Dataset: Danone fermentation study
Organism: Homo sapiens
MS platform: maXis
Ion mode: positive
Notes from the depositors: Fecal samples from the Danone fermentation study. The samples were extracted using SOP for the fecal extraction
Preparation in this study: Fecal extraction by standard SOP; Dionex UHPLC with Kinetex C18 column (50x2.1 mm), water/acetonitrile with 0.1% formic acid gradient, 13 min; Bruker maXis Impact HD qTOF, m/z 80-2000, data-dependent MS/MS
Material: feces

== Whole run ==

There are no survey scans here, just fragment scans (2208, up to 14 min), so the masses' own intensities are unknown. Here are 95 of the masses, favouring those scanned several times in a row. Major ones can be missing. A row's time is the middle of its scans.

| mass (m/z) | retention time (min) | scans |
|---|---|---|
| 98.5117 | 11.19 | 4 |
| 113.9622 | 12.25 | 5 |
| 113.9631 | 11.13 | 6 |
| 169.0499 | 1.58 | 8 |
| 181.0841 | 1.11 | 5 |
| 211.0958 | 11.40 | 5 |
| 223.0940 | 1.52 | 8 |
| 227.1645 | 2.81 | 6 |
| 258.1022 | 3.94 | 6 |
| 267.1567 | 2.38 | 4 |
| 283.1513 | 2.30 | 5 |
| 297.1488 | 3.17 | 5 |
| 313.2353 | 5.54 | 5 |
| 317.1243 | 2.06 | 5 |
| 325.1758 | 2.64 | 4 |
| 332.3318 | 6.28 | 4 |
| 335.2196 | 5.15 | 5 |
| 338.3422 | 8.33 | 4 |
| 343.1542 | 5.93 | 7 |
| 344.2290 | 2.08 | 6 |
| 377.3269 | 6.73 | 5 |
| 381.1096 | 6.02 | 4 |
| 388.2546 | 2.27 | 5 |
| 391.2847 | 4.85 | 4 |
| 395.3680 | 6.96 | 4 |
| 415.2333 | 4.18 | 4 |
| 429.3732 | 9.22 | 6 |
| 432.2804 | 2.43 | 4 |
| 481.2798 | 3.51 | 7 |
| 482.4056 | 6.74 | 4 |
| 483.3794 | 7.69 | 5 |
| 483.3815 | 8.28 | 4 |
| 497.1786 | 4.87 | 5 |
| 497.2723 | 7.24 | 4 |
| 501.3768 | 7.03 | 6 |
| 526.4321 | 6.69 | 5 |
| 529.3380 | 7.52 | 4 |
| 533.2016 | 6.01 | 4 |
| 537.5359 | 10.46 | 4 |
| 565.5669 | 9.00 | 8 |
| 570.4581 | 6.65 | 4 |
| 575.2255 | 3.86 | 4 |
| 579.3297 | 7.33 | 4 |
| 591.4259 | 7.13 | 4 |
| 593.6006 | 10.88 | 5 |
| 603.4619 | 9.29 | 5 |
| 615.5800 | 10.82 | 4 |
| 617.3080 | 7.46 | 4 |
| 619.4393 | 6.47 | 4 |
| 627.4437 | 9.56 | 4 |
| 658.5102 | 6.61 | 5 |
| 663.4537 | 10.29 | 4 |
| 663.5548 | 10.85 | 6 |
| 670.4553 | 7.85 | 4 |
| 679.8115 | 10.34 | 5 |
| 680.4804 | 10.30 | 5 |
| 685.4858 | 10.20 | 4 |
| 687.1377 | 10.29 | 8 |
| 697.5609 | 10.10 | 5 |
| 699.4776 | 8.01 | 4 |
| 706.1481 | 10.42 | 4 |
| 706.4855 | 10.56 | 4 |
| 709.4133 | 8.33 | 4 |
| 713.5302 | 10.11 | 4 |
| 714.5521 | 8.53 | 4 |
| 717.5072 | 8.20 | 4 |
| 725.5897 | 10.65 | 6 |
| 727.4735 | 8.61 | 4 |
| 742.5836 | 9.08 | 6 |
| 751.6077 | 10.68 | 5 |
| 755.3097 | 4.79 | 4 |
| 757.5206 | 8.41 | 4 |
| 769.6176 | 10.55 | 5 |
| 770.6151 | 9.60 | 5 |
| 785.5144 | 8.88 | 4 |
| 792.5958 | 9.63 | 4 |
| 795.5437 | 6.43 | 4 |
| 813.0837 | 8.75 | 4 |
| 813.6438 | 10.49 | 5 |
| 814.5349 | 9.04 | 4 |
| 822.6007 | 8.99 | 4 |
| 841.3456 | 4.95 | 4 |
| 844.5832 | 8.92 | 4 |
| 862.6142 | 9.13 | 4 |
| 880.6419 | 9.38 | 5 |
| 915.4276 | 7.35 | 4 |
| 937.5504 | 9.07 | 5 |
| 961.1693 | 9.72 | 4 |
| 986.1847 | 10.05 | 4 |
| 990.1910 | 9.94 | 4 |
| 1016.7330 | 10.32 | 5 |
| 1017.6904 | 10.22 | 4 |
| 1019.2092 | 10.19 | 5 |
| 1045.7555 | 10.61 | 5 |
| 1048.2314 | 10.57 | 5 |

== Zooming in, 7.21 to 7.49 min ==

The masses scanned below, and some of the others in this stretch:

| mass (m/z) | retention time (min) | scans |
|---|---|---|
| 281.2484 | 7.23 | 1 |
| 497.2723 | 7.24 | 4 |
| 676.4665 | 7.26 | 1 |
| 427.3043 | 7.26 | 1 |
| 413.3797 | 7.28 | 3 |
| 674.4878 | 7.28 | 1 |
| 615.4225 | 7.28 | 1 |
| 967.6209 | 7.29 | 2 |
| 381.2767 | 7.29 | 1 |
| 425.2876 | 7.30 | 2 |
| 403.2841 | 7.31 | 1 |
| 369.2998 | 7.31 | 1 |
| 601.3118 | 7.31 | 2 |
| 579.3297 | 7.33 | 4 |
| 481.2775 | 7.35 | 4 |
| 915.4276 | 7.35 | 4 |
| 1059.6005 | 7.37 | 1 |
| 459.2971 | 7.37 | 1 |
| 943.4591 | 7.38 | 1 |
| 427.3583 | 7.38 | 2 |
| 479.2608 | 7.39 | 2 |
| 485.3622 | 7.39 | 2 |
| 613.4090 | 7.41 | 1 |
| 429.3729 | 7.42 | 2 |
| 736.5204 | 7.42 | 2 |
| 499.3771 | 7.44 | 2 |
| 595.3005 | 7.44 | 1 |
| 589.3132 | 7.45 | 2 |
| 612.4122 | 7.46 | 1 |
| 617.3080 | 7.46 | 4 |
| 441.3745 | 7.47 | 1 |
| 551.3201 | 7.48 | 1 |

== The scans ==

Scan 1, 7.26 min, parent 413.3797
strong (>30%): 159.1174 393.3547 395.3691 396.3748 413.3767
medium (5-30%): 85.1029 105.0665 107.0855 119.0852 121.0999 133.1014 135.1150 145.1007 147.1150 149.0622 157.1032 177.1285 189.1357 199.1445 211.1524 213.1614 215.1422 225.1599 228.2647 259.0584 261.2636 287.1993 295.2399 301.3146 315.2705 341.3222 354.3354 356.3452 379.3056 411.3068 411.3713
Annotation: The ion is C29H49O+. A better scan would help confirm this.

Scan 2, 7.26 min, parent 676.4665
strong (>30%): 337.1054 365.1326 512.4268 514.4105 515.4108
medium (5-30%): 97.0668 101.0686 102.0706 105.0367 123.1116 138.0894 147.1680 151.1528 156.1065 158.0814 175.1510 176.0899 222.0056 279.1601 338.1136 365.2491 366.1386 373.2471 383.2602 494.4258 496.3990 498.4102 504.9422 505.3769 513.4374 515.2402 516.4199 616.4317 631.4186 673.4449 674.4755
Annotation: Neutral losses: C6H10O5 to 514.4105. Small ions: 158.0814 C7H12NO3+.

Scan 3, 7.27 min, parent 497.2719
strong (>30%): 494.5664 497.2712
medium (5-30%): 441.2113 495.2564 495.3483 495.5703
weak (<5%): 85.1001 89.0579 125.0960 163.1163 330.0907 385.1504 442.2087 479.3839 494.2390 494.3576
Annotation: Tentative composition C28H42NaO4S+. A better scan would help confirm this.

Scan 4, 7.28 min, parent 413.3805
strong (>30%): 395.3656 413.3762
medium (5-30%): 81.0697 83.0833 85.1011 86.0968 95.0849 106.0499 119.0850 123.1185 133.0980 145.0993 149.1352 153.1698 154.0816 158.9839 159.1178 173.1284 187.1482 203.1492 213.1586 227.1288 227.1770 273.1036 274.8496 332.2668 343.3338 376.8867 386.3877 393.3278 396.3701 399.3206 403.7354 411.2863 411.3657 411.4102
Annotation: Small ions: 119.0850 C9H11+, 106.0499 C3H8NO3+, 95.0849 C7H11+, 86.0968 C5H12N+, 85.1011 C6H13+, 81.0697 C6H9+.

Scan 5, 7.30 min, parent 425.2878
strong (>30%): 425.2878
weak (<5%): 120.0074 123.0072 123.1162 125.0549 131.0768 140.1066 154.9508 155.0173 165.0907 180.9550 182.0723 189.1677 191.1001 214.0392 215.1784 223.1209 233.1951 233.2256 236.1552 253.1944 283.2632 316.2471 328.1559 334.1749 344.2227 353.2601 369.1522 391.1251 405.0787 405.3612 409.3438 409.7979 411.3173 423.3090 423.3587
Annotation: Tentative composition C22H42NaO6+. A better scan would help confirm this.

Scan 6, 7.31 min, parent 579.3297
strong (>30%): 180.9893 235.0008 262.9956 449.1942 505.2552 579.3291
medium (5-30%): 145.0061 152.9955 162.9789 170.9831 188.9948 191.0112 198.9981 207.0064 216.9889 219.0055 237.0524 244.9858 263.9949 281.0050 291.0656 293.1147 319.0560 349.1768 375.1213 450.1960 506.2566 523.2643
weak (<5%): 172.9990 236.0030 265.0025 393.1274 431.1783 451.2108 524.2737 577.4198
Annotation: Tentative composition C28H52O10P+. Confidence 0.67.
Peak assignments: 152.9955: C3H6O5P+; 162.9789: C4H4O5P+; 170.9831: C6H4O4P+; 172.9990: C6H6O4P+; 180.9893: C4H6O6P+; 188.9948: C6H6O5P+; 191.0112: C6H8O5P+; 216.9889: C7H6O6P+; 219.0055: C7H8O6P+; 235.0008: C7H8O7P+; 237.0524: C8H14O6P+; 262.9956: C8H8O8P+; 281.0050: C8H10O9P+; 293.1147: C12H22O6P+; 349.1768: C16H30O6P+; 449.1942: C20H34O9P+; 505.2552: C24H42O9P+ (C4H10O lost); 523.2643: C24H44O10P+ (C4H8 lost); 579.3291: precursor

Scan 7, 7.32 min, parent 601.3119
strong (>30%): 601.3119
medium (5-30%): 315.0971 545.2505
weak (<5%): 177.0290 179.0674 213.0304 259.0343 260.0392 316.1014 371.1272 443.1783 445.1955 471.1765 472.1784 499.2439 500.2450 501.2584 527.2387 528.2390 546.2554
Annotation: C28H51NaO10P+; most likely C28H51O10P as [M+Na]+. No structure assigned. Confidence 0.84.
Peak assignments: 177.0290: C4H11NaO4P+; 179.0674: C8H12NaO3+; 259.0343: C8H13NaO6P+; 443.1783: C19H33NaO8P+; 471.1765: C20H33NaO9P+; 527.2387: C24H41NaO9P+ (C4H10O lost); 545.2505: C24H43NaO10P+ (C4H8 lost); 601.3119: precursor

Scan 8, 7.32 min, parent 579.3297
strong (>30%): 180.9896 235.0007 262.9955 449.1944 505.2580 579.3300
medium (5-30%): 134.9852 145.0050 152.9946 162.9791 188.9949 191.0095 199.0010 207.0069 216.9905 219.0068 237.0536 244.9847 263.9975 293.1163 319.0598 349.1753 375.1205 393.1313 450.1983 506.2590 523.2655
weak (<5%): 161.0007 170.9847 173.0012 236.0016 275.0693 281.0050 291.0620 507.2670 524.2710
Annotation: Comes out with scan 7, and the two masses fit one molecule, C28H51O10P, as [M+Na]+ there and [M+H]+ here. That would make the ion C28H52O10P+.
Peak assignments: 145.0050: C5H6O3P+; 152.9946: C3H6O5P+; 162.9791: C4H4O5P+; 170.9847: C6H4O4P+; 180.9896: C4H6O6P+; 188.9949: C6H6O5P+; 191.0095: C6H8O5P+; 199.0010: C4H8O7P+; 216.9905: C7H6O6P+; 235.0007: C7H8O7P+; 237.0536: C15H9O3+; 244.9847: C8H6O7P+; 262.9955: C8H8O8P+; 293.1163: C19H17O3+; 349.1753: C16H30O6P+; 393.1313: C16H26O9P+; 449.1944: C20H34O9P+; 505.2580: C24H42O9P+ (C4H10O lost); 523.2655: C24H44O10P+ (C4H8 lost); 579.3300: precursor

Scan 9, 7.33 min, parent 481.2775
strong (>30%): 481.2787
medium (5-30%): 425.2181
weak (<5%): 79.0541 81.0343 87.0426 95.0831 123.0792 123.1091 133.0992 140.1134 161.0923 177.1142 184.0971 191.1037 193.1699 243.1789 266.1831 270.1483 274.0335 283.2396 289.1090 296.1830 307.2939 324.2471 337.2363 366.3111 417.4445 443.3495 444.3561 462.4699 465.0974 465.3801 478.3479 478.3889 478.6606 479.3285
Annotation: Tentative composition C24H42NaO8+. This ion alone may not settle the call.

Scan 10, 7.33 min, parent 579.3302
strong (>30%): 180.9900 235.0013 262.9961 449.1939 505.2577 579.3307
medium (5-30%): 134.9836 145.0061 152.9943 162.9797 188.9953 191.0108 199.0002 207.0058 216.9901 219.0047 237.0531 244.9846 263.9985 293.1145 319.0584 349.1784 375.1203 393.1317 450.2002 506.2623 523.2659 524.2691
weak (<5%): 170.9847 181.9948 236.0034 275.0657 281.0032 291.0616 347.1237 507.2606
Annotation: Appears at about the same time as scan 7, and together they fit one molecule, C28H51O10P, as [M+Na]+ there and [M+H]+ here. That would make the ion C28H52O10P+.
Peak assignments: 134.9836: C3H4O4P+; 152.9943: C3H6O5P+; 162.9797: C4H4O5P+; 170.9847: C6H4O4P+; 180.9900: C4H6O6P+; 188.9953: C6H6O5P+; 191.0108: C6H8O5P+; 199.0002: C4H8O7P+; 207.0058: C6H8O6P+; 216.9901: C7H6O6P+; 219.0047: C7H8O6P+; 244.9846: C8H6O7P+; 291.0616: C11H16O7P+; 293.1145: C12H22O6P+; 349.1784: C16H30O6P+; 393.1317: C16H26O9P+; 449.1939: C20H34O9P+; 505.2577: C24H42O9P+ (C4H10O lost); 523.2659: C24H44O10P+ (C4H8 lost); 579.3307: precursor

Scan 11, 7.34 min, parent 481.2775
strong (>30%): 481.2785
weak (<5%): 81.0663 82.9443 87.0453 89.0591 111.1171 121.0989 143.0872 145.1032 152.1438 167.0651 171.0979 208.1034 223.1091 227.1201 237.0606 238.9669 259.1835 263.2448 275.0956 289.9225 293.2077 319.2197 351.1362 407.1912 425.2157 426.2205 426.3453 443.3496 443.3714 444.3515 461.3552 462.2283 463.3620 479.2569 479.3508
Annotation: Tentative composition C24H42NaO8+. This ion alone may not settle the call.

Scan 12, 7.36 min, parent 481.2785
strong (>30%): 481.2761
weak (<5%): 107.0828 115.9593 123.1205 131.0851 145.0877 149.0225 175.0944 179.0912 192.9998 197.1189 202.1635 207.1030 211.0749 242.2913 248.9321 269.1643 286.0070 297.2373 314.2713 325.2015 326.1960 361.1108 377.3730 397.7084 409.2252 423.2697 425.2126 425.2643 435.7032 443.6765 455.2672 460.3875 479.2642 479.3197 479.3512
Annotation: Tentative composition C24H42NaO8+. This ion alone may not settle the call.

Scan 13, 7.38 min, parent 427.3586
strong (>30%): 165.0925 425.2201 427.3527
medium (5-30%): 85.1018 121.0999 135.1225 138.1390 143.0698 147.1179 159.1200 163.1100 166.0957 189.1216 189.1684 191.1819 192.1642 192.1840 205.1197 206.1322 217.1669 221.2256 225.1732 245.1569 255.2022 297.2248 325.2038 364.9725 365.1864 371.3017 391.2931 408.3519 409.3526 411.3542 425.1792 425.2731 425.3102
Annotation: The ion is C29H47O2+. A better scan would help confirm this.

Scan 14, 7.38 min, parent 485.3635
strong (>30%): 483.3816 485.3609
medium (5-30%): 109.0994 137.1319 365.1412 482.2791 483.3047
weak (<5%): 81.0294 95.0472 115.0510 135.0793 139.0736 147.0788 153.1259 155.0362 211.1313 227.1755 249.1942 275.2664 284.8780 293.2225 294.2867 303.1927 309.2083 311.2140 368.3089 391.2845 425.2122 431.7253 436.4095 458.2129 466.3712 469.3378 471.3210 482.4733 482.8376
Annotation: Tentative composition C31H49O4+. A better scan would help confirm this.

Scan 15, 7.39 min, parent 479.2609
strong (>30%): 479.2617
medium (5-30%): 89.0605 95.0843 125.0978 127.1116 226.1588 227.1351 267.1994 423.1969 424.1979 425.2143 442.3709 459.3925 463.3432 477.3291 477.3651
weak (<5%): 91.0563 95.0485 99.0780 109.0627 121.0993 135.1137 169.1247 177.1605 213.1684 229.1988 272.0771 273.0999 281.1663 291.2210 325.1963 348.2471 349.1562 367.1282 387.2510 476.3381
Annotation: Tentative composition C24H40NaO8+.

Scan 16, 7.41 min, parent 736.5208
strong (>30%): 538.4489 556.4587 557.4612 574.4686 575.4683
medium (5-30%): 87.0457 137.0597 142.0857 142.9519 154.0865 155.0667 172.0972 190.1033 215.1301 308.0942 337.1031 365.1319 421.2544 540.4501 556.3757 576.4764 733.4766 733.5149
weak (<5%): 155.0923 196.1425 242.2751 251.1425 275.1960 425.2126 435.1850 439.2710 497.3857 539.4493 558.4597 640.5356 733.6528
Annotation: Tentative composition C36H75NNaO12+. This ion alone may not settle the call.

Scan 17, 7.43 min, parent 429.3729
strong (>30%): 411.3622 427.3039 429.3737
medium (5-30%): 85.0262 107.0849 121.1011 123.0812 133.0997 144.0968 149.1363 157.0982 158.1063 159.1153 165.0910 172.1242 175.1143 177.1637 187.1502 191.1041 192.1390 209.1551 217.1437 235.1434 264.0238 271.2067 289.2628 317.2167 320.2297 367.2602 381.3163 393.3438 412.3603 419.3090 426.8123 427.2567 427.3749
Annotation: Tentative composition C29H49O2+.

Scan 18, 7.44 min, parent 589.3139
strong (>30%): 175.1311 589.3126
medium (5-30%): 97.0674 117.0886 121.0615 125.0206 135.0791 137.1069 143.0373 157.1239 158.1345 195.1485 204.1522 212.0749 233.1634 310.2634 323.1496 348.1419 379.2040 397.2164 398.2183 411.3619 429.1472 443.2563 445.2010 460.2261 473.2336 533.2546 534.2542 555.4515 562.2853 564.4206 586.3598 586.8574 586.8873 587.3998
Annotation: Neutral losses: C6H10O4 to 443.2563. Small ions: 137.1069 C8H13N2+.

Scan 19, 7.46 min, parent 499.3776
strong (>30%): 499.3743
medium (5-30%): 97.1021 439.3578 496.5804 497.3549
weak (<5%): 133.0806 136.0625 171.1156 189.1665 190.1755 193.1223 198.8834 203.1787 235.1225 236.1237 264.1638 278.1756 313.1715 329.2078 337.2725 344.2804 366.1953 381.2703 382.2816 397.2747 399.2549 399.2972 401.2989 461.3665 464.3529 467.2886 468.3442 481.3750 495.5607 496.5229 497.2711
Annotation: Tentative composition C32H51O4+.

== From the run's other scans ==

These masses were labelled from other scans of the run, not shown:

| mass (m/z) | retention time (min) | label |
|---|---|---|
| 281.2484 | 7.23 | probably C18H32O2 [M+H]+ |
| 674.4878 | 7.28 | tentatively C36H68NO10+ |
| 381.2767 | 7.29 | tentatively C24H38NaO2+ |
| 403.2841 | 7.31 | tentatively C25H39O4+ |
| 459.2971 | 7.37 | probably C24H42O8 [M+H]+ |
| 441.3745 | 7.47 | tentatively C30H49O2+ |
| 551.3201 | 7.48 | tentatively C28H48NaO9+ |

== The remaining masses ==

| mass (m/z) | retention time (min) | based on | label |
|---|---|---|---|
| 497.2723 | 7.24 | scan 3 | tentatively C28H42NaO4S+ |
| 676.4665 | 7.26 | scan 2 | unassigned |
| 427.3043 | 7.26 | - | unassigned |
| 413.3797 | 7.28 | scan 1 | probably C29H49O+ |
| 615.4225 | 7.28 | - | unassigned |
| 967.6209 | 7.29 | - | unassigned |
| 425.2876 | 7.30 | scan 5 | tentatively C22H42NaO6+ |
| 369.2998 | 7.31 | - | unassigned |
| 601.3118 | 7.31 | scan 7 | probably C28H51O10P [M+Na]+ |
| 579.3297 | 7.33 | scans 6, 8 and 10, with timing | probably [M+H]+ of the molecule that gives 601.3118 (C28H51O10P) |
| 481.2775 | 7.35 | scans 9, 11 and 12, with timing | probably [M+Na]+ of the molecule that gives 459.2971 (C24H42O8) |
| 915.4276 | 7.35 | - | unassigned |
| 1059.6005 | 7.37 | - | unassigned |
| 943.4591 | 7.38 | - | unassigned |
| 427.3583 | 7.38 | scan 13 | probably C29H47O2+ |
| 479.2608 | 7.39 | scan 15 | tentatively C24H40NaO8+ |
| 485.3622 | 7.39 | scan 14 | tentatively C31H49O4+ |
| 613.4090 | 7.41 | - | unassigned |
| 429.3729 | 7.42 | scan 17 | tentatively C29H49O2+ |
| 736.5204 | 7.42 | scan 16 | tentatively C36H75NNaO12+ |
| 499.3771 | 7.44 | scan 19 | tentatively C32H51O4+ |
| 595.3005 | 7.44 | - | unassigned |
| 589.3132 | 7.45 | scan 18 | unassigned |
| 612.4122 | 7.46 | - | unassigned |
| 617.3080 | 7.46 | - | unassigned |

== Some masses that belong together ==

- At 7.31 min, 2 masses probably come from one molecule, C28H51O10P: 601.3118 [M+Na]+ and 579.3297 [M+H]+.
- At 7.37 min, 2 masses probably come from one molecule, C24H42O8: 459.2971 [M+H]+ and 481.2775 [M+Na]+.